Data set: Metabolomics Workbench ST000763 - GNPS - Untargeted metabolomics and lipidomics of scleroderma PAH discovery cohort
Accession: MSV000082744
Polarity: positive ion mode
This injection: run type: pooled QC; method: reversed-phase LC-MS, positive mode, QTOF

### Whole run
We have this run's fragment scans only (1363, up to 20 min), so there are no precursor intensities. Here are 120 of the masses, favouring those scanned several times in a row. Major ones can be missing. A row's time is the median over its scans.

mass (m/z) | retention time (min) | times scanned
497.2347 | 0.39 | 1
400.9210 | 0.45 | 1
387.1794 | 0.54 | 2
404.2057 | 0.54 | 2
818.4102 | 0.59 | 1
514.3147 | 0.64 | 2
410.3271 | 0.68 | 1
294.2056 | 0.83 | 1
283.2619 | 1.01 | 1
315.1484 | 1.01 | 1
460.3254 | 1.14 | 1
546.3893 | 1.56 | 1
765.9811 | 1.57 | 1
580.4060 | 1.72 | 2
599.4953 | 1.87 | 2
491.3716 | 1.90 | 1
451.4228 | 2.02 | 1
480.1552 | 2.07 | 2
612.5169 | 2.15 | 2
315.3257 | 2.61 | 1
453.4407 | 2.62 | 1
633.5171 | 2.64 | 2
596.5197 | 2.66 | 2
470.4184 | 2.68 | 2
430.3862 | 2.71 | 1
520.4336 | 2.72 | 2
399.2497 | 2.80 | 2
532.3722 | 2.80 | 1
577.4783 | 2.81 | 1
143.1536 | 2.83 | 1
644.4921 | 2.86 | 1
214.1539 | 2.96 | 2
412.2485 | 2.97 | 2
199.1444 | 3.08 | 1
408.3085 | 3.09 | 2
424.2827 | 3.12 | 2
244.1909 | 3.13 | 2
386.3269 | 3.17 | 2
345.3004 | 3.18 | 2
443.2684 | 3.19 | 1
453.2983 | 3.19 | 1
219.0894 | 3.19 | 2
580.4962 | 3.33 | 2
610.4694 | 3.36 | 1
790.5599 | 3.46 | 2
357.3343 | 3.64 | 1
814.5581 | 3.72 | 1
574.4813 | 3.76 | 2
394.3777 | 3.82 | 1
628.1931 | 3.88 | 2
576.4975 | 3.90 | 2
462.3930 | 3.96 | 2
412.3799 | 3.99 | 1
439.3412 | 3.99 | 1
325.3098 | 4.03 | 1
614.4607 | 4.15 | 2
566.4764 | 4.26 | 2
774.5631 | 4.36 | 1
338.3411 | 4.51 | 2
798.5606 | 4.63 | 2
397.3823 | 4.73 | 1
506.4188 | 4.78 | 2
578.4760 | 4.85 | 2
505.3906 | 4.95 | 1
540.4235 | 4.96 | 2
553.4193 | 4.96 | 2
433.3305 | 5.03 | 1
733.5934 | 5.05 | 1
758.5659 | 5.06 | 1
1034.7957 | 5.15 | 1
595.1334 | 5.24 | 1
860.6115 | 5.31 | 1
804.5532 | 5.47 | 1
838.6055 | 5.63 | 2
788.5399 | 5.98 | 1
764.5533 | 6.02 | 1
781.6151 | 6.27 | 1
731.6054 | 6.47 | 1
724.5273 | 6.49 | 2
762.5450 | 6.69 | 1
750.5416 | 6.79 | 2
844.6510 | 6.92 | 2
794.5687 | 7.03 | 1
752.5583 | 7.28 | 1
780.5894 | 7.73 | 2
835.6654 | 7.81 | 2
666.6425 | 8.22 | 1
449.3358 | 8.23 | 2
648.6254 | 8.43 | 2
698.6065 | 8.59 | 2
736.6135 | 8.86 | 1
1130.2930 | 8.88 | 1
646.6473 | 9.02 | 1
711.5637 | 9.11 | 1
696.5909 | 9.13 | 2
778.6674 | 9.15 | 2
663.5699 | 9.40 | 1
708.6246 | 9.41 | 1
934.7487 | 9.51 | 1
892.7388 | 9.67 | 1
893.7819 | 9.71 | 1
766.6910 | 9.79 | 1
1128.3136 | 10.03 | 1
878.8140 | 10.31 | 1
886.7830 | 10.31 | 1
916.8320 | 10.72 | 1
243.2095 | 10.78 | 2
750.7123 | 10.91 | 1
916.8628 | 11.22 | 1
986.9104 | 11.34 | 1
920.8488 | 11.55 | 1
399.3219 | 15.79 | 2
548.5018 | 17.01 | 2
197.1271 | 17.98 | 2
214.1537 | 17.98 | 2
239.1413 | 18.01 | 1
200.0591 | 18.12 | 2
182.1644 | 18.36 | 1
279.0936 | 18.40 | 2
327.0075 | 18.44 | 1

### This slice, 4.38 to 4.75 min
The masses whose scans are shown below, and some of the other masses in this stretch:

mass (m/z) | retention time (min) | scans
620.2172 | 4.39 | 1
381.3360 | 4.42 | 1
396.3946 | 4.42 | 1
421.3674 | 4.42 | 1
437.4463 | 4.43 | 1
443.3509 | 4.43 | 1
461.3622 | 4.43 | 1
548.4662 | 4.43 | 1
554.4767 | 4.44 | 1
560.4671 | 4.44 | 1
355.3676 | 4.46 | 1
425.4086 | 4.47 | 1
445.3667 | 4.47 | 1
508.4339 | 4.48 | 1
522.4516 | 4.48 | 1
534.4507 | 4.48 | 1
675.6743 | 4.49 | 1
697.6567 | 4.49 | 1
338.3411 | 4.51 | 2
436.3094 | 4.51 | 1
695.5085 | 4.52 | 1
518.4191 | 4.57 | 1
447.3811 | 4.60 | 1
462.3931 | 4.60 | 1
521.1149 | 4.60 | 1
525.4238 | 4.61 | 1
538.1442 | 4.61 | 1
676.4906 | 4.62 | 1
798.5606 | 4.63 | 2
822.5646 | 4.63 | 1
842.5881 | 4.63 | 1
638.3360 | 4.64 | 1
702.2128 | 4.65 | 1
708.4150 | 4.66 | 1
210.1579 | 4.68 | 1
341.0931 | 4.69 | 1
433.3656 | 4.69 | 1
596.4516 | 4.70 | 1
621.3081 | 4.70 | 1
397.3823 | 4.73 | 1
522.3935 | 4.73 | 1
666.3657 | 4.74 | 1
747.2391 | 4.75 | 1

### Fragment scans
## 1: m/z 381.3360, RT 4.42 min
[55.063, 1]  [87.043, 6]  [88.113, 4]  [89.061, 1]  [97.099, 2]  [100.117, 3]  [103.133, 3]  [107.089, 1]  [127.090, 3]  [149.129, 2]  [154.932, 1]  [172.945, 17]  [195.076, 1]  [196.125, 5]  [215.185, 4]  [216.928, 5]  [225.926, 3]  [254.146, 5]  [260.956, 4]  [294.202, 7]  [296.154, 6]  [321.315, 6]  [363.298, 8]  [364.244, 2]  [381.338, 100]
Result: Neutral losses: C2H4O2 to 321.315. Low-mass fragments fit 88.113 C5H14N+, 87.043 C4H7O2+. No formula scored well. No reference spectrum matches.

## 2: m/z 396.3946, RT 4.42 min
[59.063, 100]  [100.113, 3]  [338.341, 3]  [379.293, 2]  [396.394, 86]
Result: Ion formula probably C24H50N3O+. Another ion of the same compound would help confirm this.

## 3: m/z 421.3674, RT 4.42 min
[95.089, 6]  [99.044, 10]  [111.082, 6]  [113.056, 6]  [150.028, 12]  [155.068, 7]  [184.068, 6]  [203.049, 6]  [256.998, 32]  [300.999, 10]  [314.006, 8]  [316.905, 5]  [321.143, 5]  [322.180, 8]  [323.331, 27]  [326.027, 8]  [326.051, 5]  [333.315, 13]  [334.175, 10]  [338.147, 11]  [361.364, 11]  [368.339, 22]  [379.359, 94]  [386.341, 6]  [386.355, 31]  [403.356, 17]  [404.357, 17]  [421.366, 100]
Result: Ion formula probably C27H49O3+. Confidence 0.80.
Assigned peaks:
  m/z 99.044 C5H7O2+
  m/z 323.331 C22H43O+ (C5H6O2 lost)
  m/z 333.315 C23H41O+ (C4H8O2 lost)
  m/z 379.359 C25H47O2+ (C2H2O lost)
  m/z 386.355 C27H46O+•
  m/z 403.356 C27H47O2+ (H2O lost)
  m/z 421.366 C27H49O3+ precursor

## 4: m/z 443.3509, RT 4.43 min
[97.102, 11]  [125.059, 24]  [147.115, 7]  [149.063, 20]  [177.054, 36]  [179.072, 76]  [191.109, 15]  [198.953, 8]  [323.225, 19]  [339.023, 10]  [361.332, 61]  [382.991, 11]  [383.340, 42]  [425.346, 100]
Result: Ion formula probably C27H48NaO3+. Another ion of the same compound would help confirm this.

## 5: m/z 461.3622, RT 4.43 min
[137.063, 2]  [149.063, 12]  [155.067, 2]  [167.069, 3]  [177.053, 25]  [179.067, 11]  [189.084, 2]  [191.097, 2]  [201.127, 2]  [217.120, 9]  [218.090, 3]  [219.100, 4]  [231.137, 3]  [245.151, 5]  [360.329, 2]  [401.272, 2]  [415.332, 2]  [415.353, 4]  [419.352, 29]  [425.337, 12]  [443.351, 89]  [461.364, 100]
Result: Ion C29H49O4+, likely [M+H]+ of C29H48O4; structure open. A better scan would help confirm this. Confidence 0.78.
Assigned peaks:
  m/z 419.352 C27H47O3+ (C2H2O lost)
  m/z 443.351 C29H47O3+ (H2O lost)
  m/z 461.364 C29H49O4+ precursor
Candidates for C29H48O4 [M+H]+, with the chance of each:
  Cc1c(O)c(C)c(C(=O)O)c2c1CCC(C)(CCCC(C)CCCC(C)CCCC(C)C)O2 0.05
  Cc1c(C)c2c(c(C(=O)O)c1O)CCC(C)(CCCC(C)CCCC(C)CCCC(C)C)O2 0.05
  not listed 0.90

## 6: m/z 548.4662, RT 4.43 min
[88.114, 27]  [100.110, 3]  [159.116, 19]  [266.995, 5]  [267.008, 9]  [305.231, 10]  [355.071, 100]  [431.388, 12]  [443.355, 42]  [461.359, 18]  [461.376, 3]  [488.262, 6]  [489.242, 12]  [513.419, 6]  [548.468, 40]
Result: Reads as siloxane background ion. Confidence 0.95.

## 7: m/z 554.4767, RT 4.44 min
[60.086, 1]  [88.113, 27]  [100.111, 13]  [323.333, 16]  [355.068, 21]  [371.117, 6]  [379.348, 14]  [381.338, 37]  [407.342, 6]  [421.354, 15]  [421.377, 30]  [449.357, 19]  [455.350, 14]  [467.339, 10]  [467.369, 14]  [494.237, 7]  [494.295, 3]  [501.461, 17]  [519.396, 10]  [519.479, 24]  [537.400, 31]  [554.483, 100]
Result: Low-mass fragments fit 100.111 C6H14N+, 88.113 C5H14N+. No formula scored well. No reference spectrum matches.

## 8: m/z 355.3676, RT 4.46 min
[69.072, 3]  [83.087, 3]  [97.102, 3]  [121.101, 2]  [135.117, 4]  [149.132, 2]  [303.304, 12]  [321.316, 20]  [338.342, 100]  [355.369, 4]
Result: Ion formula probably C22H47N2O+. Confidence 0.81.
Assigned peaks:
  m/z 338.342 C22H44NO+ (NH3 lost)
  m/z 355.369 C22H47N2O+ precursor

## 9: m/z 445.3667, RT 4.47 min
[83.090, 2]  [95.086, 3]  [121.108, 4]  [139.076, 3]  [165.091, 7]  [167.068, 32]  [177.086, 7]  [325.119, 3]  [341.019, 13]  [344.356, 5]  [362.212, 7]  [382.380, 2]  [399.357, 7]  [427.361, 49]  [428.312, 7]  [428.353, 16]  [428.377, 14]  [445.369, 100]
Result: Ion formula probably C29H49O3+.

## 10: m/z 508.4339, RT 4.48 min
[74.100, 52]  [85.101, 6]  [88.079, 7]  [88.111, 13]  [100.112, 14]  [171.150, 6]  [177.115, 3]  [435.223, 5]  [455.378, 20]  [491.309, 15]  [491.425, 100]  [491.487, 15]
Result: Low-mass fragments fit 171.150 C9H19N2O+, 100.112 C6H14N+, 85.101 C6H13+. No formula scored well. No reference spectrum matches.

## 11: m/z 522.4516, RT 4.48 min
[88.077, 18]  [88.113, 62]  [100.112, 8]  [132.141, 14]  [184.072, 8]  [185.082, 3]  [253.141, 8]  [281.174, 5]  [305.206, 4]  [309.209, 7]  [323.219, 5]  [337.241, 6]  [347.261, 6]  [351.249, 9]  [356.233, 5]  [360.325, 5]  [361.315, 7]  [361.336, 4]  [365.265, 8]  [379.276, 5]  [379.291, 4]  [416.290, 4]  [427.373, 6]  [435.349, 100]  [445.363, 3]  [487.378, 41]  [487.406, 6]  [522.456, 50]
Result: Low-mass fragments fit 100.112 C6H14N+, 88.113 C5H14N+, 88.077 C4H10NO+. No formula scored well. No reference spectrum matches.

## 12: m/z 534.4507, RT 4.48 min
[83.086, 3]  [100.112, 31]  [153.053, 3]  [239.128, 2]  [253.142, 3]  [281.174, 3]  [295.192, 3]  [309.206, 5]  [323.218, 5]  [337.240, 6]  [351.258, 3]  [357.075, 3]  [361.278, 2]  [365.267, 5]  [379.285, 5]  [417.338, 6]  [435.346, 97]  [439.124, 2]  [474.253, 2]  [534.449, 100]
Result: Ranked ion formulas (unconfirmed): C33H60NO4+, score 0.78. Under C33H60NO4+: assigned product ions: 435.346 C27H47O4+, 417.338 C27H45O3+, 379.285 C23H39O4+, 365.267 C22H37O4+, 309.206 C18H29O4+. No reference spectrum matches.

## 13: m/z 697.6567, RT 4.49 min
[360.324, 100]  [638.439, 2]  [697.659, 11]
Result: Ion formula probably C44H86N2NaO2+. Confidence 0.69.

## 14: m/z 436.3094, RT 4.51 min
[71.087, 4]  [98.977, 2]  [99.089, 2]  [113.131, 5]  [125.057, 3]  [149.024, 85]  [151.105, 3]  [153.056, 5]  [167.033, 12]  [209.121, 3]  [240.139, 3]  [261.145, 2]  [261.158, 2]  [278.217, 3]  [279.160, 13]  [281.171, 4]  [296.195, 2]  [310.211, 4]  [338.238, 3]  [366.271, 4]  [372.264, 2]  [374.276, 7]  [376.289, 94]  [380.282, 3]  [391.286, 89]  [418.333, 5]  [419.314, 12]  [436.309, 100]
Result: Neutral losses: C2H4O2 to 376.289. Low-mass fragments fit 153.056 C8H9O3+. Ranked ion formulas (unconfirmed): C22H46NO5S+, score 0.32. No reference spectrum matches.

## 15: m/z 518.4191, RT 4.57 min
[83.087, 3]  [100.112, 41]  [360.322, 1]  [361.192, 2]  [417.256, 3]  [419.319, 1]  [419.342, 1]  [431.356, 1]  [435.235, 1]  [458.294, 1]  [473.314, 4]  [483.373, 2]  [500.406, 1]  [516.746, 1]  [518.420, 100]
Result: Low-mass fragments fit 100.112 C6H14N+. Ranked ion formulas (unconfirmed): C32H56NO4+, score 0.73. Top candidate: [M+H]+ of C32H55NO4. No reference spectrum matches.

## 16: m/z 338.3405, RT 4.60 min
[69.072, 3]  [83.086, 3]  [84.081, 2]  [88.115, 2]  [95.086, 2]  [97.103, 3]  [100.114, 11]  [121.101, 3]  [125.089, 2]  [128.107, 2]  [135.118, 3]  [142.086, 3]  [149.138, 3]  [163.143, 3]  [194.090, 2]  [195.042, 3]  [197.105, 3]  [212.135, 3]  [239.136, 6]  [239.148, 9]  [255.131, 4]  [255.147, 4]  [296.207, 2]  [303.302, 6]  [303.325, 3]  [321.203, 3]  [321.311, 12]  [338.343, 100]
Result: Ion formula probably C22H44NO+.

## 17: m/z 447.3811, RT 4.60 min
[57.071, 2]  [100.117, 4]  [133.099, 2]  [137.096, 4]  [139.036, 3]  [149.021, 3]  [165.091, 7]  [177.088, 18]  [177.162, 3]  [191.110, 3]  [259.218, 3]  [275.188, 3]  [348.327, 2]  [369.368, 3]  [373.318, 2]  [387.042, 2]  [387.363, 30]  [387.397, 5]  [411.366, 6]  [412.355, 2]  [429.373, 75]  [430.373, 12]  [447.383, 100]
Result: Neutral losses: H2O to 429.373, C2H4O2 to 387.363. Ranked ion formulas (unconfirmed): C29H51O3+, score 0.88; C27H52NaO3+, score 0.08. Top candidate: [M+H]+ of C29H50O3. Under C29H51O3+: fragment formulas: 429.373 C29H49O2+, 387.363 C27H47O+, 165.091 C10H13O2+, 137.096 C9H13O+. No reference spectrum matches.

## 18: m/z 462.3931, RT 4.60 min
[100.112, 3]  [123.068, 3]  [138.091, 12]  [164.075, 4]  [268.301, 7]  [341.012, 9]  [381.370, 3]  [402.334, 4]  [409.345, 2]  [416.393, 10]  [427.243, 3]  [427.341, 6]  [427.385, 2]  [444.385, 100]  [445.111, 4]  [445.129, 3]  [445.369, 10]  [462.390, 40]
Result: The ion is C29H52NO3+. Confidence 0.99.
Assigned peaks:
  m/z 138.091 C8H12NO+
  m/z 268.301 C18H38N+
  m/z 444.385 C29H50NO2+ (H2O lost)
  m/z 445.369 C29H49O3+ (NH3 lost)
  m/z 462.390 C29H52NO3+ precursor

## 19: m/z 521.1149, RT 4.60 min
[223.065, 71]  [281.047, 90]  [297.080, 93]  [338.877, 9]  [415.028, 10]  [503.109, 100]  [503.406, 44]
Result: Reads as siloxane background ion. A better scan would help confirm this. Confidence 0.93.

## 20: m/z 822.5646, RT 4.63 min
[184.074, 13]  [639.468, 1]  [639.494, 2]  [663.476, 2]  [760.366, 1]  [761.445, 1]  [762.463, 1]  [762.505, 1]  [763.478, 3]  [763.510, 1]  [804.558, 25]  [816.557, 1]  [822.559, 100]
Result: Probably PC 38:6;O, C46H80NO9P, as [M+H]+. Confidence 0.81.
Assigned peaks:
  m/z 184.074 C5H15NO4P+
  m/z 663.476 C39H68O6P+
  m/z 804.558 C46H79NO8P+ (H2O lost)
  m/z 822.559 C46H81NO9P+ precursor

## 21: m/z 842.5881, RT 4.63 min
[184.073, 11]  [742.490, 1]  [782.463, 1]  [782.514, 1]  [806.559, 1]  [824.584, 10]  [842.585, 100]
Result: Ion formula probably C46H85NO10P+. A better scan would help confirm this. Confidence 0.74.
Assigned peaks:
  m/z 184.073 C5H15NO4P+
  m/z 742.490 C44H71O7P+•
  m/z 824.584 C46H83NO9P+ (H2O lost)
  m/z 842.585 C46H85NO10P+ precursor

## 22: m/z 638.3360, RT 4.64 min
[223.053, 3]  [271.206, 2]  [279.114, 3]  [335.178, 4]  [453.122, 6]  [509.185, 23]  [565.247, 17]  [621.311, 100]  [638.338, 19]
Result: Ion formula probably C33H54NO7P2+. Confidence 0.59.
Assigned peaks:
  m/z 453.122 C21H27O7P2+
  m/z 509.185 C25H35O7P2+
  m/z 565.247 C29H43O7P2+ (C4H11N lost)
  m/z 621.311 C33H51O7P2+ (NH3 lost)
  m/z 638.338 C33H54NO7P2+ precursor
Candidates for C33H50O7P2 [M+NH4]+, with the chance of each:
  CC(C)(C)c1ccc(OP2OCC3(CO2)COP(=O)(Oc2ccc(C(C)(C)C)cc2C(C)(C)C)OC3)c(C(C)(C)C)c1 0.39
  not listed 0.61

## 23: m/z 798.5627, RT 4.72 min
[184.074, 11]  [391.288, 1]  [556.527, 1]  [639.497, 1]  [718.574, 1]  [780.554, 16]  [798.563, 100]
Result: Ion C44H81NO9P+, likely [M+H]+ of C44H80NO9P; structure open. Confidence 0.89. Class: Glycerophospholipids.
Assigned peaks:
  m/z 184.074 C5H15NO4P+
  m/z 556.527 C34H70NO4+
  m/z 780.554 C44H79NO8P+ (H2O lost)
  m/z 798.563 C44H81NO9P+ precursor

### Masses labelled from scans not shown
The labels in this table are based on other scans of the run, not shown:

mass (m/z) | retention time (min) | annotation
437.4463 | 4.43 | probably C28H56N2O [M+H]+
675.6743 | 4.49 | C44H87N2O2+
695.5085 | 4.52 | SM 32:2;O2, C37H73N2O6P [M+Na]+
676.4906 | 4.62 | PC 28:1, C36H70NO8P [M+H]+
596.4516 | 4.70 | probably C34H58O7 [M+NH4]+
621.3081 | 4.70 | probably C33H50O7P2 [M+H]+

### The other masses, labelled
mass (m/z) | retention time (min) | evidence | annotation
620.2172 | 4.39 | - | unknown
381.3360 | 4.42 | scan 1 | unknown
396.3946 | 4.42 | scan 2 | tentatively C24H50N3O+
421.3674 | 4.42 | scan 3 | tentatively C27H49O3+
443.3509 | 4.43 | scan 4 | tentatively C27H48NaO3+
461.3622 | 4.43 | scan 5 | probably C29H48O4 [M+H]+
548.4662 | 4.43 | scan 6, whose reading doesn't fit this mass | unknown
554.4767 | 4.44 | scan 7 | unknown
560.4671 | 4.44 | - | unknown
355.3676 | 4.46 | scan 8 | tentatively C22H47N2O+
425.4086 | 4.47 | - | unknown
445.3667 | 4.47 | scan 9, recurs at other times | tentatively C29H49O3+ (perhaps background, or a peak's tail)
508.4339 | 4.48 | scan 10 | unknown
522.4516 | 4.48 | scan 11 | unknown
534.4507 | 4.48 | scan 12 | unknown
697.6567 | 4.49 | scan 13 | tentatively C44H86N2NaO2+
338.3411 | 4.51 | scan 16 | tentatively C22H44NO+
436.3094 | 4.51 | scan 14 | unknown
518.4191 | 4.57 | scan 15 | unknown
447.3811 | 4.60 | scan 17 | unknown
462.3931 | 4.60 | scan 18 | C29H52NO3+
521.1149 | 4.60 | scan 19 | probably a siloxane background ion
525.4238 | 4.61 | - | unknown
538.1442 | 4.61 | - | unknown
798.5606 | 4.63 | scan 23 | probably C44H80NO9P [M+H]+
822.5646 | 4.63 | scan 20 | likely PC 38:6;O, C46H80NO9P [M+H]+
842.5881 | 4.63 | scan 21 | tentatively C46H85NO10P+
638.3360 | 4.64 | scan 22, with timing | probably [M+NH4]+ of the molecule that gives 621.3081 (C33H50O7P2)
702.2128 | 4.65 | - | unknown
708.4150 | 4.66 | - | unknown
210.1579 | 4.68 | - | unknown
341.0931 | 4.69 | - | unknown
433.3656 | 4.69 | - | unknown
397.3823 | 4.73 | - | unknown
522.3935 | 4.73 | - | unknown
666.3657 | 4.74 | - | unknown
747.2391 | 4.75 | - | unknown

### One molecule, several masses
- At 4.70 min, 2 masses probably come from one molecule, C33H50O7P2: 621.3081 [M+H]+ and 638.3360 [M+NH4]+.